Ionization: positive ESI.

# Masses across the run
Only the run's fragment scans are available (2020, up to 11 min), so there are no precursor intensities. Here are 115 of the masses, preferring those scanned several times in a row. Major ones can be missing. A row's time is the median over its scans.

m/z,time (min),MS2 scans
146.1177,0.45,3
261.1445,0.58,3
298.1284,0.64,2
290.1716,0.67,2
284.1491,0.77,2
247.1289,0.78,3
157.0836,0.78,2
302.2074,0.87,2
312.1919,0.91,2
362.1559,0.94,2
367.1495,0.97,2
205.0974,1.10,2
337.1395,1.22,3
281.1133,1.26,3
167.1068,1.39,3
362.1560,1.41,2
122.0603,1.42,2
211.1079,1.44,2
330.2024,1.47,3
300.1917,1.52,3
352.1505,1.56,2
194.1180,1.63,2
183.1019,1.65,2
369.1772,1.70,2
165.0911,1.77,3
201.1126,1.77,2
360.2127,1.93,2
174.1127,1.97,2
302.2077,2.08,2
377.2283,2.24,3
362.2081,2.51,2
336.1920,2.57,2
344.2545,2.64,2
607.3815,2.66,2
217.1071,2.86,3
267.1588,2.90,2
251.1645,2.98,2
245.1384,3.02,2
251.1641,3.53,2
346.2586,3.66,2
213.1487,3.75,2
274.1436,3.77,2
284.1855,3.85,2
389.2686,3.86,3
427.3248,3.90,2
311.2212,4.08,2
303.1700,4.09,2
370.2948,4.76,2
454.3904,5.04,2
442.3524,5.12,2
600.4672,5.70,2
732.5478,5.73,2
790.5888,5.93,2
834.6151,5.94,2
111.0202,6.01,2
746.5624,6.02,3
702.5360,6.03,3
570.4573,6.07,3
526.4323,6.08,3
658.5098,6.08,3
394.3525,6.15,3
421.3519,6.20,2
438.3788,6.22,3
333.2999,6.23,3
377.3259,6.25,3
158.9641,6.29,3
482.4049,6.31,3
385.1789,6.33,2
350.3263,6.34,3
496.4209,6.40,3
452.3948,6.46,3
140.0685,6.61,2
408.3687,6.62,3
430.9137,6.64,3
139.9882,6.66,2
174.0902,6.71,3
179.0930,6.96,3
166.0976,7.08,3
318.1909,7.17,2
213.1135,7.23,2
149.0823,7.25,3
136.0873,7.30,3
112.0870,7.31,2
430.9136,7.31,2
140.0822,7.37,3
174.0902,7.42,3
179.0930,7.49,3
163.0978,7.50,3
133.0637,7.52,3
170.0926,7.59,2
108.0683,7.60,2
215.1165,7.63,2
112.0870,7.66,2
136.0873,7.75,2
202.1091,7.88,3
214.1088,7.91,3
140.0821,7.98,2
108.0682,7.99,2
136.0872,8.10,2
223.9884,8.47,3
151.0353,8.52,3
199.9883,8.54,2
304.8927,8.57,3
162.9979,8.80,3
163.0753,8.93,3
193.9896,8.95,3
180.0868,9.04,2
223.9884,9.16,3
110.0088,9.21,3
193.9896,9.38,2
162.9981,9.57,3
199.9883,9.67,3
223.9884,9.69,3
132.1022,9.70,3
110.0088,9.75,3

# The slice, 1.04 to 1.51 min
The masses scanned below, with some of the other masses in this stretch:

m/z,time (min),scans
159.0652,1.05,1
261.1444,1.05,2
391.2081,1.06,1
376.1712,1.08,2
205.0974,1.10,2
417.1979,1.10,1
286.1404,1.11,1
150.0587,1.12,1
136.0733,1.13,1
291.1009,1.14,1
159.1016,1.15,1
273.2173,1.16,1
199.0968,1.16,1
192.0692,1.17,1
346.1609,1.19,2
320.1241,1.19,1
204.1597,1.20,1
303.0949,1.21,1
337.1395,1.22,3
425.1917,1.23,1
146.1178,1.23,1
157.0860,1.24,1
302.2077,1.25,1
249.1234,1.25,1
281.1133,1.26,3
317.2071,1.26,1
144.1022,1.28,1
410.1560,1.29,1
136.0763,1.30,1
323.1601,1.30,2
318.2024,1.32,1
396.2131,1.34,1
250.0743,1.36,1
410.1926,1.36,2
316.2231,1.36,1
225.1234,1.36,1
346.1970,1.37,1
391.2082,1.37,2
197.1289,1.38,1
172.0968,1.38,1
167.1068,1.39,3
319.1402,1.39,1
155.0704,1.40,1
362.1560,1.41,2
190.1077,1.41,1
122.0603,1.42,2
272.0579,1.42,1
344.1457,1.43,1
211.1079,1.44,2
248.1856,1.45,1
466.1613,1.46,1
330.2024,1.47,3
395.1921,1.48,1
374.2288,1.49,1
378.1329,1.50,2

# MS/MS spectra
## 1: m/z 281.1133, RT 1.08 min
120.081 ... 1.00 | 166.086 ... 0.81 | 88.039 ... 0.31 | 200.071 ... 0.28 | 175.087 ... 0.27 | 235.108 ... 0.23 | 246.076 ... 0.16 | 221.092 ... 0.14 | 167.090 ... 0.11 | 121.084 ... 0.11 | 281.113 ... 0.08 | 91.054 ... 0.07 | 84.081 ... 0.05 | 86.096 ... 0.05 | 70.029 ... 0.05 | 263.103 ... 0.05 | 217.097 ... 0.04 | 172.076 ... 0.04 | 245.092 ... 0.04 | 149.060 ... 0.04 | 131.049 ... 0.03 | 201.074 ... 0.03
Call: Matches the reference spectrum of Asp-Phe. Formula C13H16N2O5, ion [M+H]+, structure NC(CC(=O)O)C(=O)NC(Cc1ccccc1)C(=O)O. (Organic acids and derivatives > Carboxylic acids and derivatives)

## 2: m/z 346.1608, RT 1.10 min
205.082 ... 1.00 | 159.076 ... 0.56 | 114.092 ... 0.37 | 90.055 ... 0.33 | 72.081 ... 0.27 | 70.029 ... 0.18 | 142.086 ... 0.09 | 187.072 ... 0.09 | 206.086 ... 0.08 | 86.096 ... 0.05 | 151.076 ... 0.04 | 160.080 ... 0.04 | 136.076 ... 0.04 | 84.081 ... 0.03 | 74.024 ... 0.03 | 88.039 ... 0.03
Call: Fragments: 205.082 C7H13N2O5+, 159.076 C6H11N2O3+. C14H24N3O7+; most likely C14H23N3O7 as [M+H]+. No structure assigned. Confidence 1.00.
Candidates for C14H23N3O7 [M+H]+, with the chance of each:
  CC(=O)NC(C(=O)NC(CC(=O)O)C(=O)NC(C)C(=O)O)C(C)C (in silico) (0.09)
  CC(=O)NC(C(=O)NC(C)C(=O)NC(CC(=O)O)C(=O)O)C(C)C (0.06)
  not listed (0.85)

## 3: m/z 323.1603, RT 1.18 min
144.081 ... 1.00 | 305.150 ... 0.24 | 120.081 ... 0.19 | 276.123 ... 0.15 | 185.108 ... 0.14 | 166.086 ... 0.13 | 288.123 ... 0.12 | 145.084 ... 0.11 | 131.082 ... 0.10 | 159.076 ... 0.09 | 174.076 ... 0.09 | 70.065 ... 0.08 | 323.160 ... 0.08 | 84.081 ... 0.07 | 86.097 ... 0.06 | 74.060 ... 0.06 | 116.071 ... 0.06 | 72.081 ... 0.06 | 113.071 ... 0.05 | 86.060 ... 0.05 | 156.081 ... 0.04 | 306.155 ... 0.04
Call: Peaks explained: 305.150 C16H21N2O4+, 144.081 C10H10N+. C16H23N2O5+; most likely C16H22N2O5 as [M+H]+. No structure assigned. Confidence 0.98.

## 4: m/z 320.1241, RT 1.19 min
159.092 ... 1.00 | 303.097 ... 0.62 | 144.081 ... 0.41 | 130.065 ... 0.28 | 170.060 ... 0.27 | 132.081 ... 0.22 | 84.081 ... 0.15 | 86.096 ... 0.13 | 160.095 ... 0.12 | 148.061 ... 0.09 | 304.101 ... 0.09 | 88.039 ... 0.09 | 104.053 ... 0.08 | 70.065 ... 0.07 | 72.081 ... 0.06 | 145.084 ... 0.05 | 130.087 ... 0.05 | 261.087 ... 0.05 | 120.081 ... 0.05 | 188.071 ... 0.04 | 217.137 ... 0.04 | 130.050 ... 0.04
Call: Mass differences fit NH3 to 303.097. Tentatively Tryptophyl-Aspartate, NC(Cc1c[nH]c2ccccc12)C(=O)NC(CC(=O)O)C(=O)O or a related isomer (C15H17N3O5, [M+H]+). Confidence 0.69. Class: Carboxylic acids and derivatives.

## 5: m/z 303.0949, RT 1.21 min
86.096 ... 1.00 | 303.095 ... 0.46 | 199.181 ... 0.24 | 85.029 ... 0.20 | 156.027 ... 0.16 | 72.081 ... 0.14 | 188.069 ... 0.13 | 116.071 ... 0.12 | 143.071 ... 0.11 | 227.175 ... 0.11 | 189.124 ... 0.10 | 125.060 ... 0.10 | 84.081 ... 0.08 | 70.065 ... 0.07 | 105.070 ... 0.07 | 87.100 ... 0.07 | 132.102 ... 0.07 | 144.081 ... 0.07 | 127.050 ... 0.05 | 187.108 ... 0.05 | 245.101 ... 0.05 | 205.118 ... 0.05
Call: Elutes with scan 1, and the two masses fit one molecule, C13H16N2O5, as [M+H]+ there and [M+Na]+ here. So this ion is probably C13H16N2NaO5+.

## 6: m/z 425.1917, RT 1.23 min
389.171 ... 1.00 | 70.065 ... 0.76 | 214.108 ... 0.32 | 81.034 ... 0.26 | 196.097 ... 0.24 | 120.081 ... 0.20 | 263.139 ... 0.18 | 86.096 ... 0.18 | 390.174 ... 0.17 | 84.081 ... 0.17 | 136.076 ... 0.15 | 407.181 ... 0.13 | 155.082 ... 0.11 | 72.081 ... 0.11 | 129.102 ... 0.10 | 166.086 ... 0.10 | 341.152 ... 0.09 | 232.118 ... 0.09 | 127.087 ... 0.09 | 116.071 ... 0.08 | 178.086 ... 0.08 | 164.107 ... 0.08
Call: Fragments: 389.171 C20H25N2O6+, 214.108 C10H16NO4+, 81.034 C5H5O+, 70.065 C4H8N+. C20H29N2O8+; most likely C20H28N2O8 as [M+H]+. No structure assigned. Confidence 0.96. Class: Carboxylic acids and derivatives.
Candidates for C20H28N2O8 [M+H]+, with the chance of each:
  O=C(O)C(Cc1ccccc1)NC(=O)C1CCCN1CC(=O)C(O)C(O)C(O)CO (in silico) (0.10)
  O=C(O)C(Cc1ccccc1)NC(=O)C1CCCN1CC1(O)OC(CO)C(O)C1O (in silico) (0.09)
  not listed (0.81)

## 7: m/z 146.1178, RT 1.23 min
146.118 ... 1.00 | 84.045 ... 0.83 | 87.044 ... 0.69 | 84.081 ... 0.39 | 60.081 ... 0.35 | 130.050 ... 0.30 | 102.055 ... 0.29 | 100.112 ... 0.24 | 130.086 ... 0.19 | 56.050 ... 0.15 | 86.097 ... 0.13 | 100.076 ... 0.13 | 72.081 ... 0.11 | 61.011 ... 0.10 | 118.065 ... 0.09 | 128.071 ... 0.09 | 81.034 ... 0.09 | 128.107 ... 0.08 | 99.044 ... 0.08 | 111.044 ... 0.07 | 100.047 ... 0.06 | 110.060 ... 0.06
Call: Composition C7H16NO2+; not identified further. Confidence 1.00.

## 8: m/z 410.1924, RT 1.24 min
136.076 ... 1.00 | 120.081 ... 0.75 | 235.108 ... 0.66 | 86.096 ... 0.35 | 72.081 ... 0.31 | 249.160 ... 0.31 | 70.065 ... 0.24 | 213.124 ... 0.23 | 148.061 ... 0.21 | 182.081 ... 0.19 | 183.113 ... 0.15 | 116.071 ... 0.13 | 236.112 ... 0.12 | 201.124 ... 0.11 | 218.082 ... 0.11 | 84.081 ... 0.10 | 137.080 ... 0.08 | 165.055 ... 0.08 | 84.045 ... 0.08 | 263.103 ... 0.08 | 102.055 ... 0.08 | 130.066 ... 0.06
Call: C19H28N3O7+; most likely C19H27N3O7 as [M+H]+. No structure assigned. Confidence 0.92. Class: Polypeptides.
Candidates for C19H27N3O7 [M+H]+, with the chance of each:
  Leu-Tyr-Asp, CC(C)CC(N)C(=O)NC(Cc1ccc(O)cc1)C(=O)NC(CC(=O)O)C(=O)O (0.25)
  Ile-Tyr-Asp, CCC(C)C(N)C(=O)NC(Cc1ccc(O)cc1)C(=O)NC(CC(=O)O)C(=O)O (0.06)
  not listed (0.69)

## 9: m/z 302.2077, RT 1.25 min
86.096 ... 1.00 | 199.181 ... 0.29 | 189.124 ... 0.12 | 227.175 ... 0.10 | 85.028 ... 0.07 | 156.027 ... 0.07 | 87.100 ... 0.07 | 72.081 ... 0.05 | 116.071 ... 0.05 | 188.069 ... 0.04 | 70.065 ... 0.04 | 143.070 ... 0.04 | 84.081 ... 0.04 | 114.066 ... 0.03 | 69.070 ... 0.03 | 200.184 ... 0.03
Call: Fragment formulas: 199.181 C11H23N2O+, 86.096 C5H12N+. C14H28N3O4+; most likely C14H27N3O4 as [M+H]+. No structure assigned. Confidence 0.94.

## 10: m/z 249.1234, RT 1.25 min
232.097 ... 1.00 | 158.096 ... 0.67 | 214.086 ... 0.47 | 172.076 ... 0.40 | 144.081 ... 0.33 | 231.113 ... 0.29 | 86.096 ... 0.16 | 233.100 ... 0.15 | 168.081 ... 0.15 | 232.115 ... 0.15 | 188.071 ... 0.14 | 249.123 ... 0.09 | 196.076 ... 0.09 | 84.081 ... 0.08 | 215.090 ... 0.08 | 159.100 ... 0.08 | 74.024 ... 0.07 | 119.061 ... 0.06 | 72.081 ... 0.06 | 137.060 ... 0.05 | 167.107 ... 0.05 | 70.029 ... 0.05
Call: Assigned product ions: 232.097 C13H14NO3+, 231.113 C13H15N2O2+, 214.086 C13H12NO2+, 172.076 C11H10NO+, 158.096 C11H12N+, 144.081 C10H10N+. C13H17N2O3+; most likely C13H16N2O3 as [M+H]+. No structure assigned. Confidence 0.78.
Candidates for C13H16N2O3 [M+H]+, with the chance of each:
  2-amino-3-[2-(2-hydroxyethyl)-1H-indol-3-yl]propanoic acid, NC(Cc1c(CCO)[nH]c2ccccc12)C(=O)O (0.19)
  NC(CC12OCCC1Nc1ccccc12)C(=O)O (0.03)
  NC(CC12CCOC1Nc1ccccc12)C(=O)O (0.03)
  not listed (0.75)

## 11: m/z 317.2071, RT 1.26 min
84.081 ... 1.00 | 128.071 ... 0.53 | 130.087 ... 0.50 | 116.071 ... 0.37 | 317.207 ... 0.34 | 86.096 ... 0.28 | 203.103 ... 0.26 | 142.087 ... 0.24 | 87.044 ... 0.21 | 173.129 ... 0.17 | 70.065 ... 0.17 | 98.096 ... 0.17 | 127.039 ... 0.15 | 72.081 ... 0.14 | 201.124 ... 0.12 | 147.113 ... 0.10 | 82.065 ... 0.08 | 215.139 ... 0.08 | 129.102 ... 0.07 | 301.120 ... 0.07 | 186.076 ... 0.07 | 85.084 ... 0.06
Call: Fragments: 130.087 C6H12NO2+, 128.071 C6H10NO2+, 84.081 C5H10N+. C15H29N2O5+; most likely C15H28N2O5 as [M+H]+. No structure assigned. Confidence 0.86.

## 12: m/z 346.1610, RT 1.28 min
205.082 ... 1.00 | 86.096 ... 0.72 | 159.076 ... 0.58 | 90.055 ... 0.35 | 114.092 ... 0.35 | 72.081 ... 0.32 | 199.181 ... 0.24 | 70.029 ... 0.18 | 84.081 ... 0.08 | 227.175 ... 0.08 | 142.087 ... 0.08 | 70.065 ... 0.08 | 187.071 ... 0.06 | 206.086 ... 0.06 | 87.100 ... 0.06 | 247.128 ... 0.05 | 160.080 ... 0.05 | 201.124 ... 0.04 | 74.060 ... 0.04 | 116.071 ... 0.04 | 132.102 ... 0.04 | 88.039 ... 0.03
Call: Fragment formulas: 205.082 C7H13N2O5+, 159.076 C6H11N2O3+, 86.096 C5H12N+. C14H24N3O7+; most likely C14H23N3O7 as [M+H]+. No structure assigned. Confidence 0.97.
Candidates for C14H23N3O7 [M+H]+, with the chance of each:
  CC(=O)NC(C(=O)NC(CC(=O)O)C(=O)NC(C)C(=O)O)C(C)C (in silico) (0.09)
  CC(=O)NC(C(=O)NC(C)C(=O)NC(CC(=O)O)C(=O)O)C(C)C (0.06)
  not listed (0.85)

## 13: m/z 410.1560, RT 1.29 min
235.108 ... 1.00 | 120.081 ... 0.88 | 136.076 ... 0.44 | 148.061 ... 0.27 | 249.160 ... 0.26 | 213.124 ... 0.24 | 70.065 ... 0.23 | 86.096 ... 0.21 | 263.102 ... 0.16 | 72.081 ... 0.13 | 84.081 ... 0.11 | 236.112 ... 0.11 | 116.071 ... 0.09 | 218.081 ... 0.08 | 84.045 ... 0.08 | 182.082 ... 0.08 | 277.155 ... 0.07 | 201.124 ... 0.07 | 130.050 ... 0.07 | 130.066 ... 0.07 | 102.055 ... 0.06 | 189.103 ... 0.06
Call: Likely Asp-Phe-Glu, NC(CC(=O)O)C(=O)NC(Cc1ccccc1)C(=O)NC(CCC(=O)O)C(=O)O or a close isomer (C18H23N3O8, [M+H]+). Confidence 0.70.

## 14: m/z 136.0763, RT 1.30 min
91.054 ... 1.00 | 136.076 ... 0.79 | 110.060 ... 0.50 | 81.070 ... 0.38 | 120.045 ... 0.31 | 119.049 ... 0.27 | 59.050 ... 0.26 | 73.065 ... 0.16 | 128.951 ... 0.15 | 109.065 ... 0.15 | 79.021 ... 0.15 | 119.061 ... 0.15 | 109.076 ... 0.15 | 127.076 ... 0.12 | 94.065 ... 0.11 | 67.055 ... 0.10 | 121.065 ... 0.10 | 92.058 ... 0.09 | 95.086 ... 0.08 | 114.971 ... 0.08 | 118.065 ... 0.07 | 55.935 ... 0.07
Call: Peaks explained: 110.060 C6H8NO+, 91.054 C7H7+, 81.070 C6H9+. Composition C8H10NO+; not identified further. Confidence 1.00.

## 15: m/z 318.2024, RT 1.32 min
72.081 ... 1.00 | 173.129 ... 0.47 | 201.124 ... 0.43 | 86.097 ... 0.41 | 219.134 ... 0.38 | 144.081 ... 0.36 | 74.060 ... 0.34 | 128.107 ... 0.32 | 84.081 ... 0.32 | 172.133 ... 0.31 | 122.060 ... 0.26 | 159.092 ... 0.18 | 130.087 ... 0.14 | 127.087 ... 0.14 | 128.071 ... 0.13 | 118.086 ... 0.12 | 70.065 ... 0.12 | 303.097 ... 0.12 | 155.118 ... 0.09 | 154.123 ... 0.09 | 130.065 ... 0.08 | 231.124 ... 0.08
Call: C14H28N3O5+; most likely C14H27N3O5 as [M+H]+. No structure assigned. Confidence 0.94.
Candidates for C14H27N3O5 [M+H]+, with the chance of each:
  Val-Thr-Val, CC(C)C(N)C(=O)NC(C(=O)NC(C(=O)O)C(C)C)C(C)O (0.49)
  not listed (0.51)

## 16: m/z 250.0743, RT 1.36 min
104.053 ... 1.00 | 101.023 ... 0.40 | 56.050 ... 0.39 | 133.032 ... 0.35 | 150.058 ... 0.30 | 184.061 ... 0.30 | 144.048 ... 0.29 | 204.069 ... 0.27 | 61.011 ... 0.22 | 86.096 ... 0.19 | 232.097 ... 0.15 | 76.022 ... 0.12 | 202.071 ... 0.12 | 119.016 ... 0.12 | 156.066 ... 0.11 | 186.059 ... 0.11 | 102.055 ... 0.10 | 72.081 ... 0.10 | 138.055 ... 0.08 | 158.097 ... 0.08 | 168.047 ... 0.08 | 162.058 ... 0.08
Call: Mass differences fit CH2O2 to 204.069, CH4S to 202.071, CH2O2 + H2O to 186.059. [M+H]+ of C9H15NO5S, probably N-succinyl methionine, CSCCC(NC(=O)CCC(=O)O)C(=O)O. Confidence 0.72. Class: Carboxylic acids and derivatives.
Candidates for C9H15NO5S [M+H]+, with the chance of each:
  N-succinyl methionine, CSCCC(NC(=O)CCC(=O)O)C(=O)O (0.72)
  not listed (0.28)

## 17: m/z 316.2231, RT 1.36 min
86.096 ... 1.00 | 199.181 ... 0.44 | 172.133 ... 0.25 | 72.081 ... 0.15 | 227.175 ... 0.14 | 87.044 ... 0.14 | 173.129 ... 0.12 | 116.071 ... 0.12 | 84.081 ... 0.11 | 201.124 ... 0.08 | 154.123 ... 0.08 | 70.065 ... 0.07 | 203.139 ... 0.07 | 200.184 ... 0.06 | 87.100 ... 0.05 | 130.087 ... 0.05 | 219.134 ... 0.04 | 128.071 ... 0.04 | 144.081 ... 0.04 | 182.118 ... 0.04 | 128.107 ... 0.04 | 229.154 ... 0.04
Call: C15H30N3O4+; most likely C15H29N3O4 as [M+H]+. No structure assigned. Confidence 0.96.

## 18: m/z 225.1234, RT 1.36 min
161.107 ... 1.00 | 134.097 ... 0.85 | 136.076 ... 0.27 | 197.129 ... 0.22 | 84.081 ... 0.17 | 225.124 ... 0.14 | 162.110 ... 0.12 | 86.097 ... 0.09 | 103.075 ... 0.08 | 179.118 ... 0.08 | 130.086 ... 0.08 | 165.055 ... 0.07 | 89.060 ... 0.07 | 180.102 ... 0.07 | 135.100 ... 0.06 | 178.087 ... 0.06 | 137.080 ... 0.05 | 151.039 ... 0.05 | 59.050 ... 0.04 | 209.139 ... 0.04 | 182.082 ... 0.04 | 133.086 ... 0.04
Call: Fragments: 197.129 C10H17N2O2+, 161.107 C10H13N2+, 136.076 C8H10NO+, 134.097 C9H12N+. C11H17N2O3+; most likely C11H16N2O3 as [M+H]+. No structure assigned. Confidence 0.78.

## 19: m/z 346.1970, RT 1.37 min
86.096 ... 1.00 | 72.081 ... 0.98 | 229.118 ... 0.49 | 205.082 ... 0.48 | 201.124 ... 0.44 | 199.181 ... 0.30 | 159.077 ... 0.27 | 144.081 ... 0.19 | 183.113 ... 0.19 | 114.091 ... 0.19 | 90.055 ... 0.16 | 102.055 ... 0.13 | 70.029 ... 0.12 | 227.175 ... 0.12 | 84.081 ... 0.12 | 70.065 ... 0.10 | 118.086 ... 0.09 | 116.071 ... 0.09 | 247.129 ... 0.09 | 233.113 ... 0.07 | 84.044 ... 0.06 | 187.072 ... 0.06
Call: C15H28N3O6+; most likely C15H27N3O6 as [M+H]+. No structure assigned. Confidence 0.94.

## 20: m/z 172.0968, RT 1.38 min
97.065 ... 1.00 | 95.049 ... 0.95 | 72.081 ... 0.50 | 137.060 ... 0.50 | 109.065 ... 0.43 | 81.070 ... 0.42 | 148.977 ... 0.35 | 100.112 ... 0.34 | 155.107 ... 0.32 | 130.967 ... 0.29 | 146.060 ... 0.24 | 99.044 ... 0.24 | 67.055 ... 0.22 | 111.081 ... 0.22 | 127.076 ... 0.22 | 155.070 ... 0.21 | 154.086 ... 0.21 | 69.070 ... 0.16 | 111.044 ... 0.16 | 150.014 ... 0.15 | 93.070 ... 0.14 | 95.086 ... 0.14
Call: Assigned product ions: 137.060 C8H9O2+, 109.065 C7H9O+, 99.044 C5H7O2+, 97.065 C6H9O+, 95.049 C6H7O+, 81.070 C6H9+. Composition C8H14NO3+; not identified further. May be an in-source fragment. Confidence 1.00.

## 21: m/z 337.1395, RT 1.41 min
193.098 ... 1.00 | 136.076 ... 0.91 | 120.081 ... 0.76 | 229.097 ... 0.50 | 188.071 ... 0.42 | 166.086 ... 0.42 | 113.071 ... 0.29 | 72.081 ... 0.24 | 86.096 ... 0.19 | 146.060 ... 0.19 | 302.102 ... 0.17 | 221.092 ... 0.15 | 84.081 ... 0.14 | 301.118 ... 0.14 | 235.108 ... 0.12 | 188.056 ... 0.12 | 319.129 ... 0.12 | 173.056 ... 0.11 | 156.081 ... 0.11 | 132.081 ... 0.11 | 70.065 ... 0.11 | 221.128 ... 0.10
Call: Best ion formula, uncertain: C16H21N2O6+. Confidence 0.52.

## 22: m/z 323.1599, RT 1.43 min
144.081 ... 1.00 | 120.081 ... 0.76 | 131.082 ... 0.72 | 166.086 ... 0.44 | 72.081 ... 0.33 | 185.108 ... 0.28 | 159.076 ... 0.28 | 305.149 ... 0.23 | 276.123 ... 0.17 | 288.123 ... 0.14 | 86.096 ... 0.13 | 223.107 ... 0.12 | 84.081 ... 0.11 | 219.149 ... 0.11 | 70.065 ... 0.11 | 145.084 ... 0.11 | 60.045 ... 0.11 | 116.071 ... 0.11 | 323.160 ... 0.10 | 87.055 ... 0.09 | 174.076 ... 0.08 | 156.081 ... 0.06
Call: Fragments: 144.081 C10H10N+, 120.081 C8H10N+. C16H23N2O5+; most likely C16H22N2O5 as [M+H]+. No structure assigned. Confidence 0.94.

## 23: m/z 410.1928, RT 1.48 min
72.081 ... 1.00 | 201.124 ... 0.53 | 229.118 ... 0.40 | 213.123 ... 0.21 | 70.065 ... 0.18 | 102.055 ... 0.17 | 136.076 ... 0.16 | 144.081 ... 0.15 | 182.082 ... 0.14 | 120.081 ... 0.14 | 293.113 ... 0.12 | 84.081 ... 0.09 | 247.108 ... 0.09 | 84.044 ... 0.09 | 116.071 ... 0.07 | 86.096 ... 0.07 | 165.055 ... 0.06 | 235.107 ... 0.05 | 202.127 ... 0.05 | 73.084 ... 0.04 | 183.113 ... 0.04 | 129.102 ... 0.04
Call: C19H28N3O7+; most likely C19H27N3O7 as [M+H]+. No structure assigned. Confidence 0.98. Class: Polypeptides.
Candidates for C19H27N3O7 [M+H]+, with the chance of each:
  Val-Glu-Tyr, CC(C)C(N)C(=O)NC(CCC(=O)O)C(=O)NC(Cc1ccc(O)cc1)C(=O)O (0.48)
  Glu-Val-Tyr, CC(C)C(NC(=O)C(N)CCC(=O)O)C(=O)NC(Cc1ccc(O)cc1)C(=O)O (0.08)
  not listed (0.44)

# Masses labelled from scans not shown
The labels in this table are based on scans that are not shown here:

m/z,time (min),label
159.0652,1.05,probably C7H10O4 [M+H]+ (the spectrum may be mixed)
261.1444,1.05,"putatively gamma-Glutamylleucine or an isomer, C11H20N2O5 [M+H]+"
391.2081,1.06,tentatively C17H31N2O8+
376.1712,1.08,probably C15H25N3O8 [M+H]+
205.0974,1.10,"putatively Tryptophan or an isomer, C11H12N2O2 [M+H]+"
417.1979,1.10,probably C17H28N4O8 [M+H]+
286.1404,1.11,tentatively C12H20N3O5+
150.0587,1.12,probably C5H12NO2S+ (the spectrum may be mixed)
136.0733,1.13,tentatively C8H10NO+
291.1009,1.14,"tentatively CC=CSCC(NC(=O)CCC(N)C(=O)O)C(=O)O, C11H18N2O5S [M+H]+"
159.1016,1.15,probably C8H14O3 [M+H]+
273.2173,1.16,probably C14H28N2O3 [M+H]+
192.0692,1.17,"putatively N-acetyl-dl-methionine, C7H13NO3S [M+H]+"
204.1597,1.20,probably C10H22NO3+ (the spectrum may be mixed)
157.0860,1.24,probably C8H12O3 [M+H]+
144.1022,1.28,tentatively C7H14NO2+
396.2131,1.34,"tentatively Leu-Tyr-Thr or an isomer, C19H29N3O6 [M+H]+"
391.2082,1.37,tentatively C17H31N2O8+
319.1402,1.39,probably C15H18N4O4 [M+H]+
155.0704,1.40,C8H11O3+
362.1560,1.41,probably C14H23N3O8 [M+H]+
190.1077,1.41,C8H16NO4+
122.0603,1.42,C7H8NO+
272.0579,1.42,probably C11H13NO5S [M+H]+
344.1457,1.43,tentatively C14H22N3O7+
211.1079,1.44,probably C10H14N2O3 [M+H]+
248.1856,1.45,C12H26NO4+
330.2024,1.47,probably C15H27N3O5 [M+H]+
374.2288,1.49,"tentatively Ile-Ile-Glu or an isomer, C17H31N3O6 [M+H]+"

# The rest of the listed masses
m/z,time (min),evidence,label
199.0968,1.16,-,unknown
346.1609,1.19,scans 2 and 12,probably C14H23N3O7 [M+H]+
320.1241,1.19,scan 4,"tentatively Tryptophyl-Aspartate or an isomer, C15H17N3O5 [M+H]+"
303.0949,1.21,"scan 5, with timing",probably [M+Na]+ of the molecule that gives 281.1133 (putatively Asp-Phe)
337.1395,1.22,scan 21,tentatively C16H21N2O6+
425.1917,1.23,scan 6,probably C20H28N2O8 [M+H]+
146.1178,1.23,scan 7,C7H16NO2+
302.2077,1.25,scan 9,probably C14H27N3O4 [M+H]+
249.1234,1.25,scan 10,probably C13H16N2O3 [M+H]+
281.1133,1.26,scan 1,"putatively Asp-Phe, C13H16N2O5 [M+H]+"
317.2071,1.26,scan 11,probably C15H28N2O5 [M+H]+
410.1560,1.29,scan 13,"likely Asp-Phe-Glu or an isomer, C18H23N3O8 [M+H]+"
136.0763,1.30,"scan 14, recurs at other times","C8H10NO+ (perhaps background, or a peak's tail)"
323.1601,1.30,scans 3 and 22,probably C16H22N2O5 [M+H]+
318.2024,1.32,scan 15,probably C14H27N3O5 [M+H]+
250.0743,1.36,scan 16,"likely N-succinyl methionine, C9H15NO5S [M+H]+"
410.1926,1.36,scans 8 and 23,probably C19H27N3O7 [M+H]+
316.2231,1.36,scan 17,probably C15H29N3O4 [M+H]+
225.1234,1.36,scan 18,probably C11H16N2O3 [M+H]+
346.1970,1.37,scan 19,probably C15H27N3O6 [M+H]+
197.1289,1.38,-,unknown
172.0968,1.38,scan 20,C8H14NO3+
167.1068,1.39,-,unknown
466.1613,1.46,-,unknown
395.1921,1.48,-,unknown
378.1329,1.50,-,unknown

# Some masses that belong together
- At 1.26 min, 2 masses probably come from one molecule, putatively Asp-Phe (C13H16N2O5): 281.1133 [M+H]+ and 303.0949 [M+Na]+.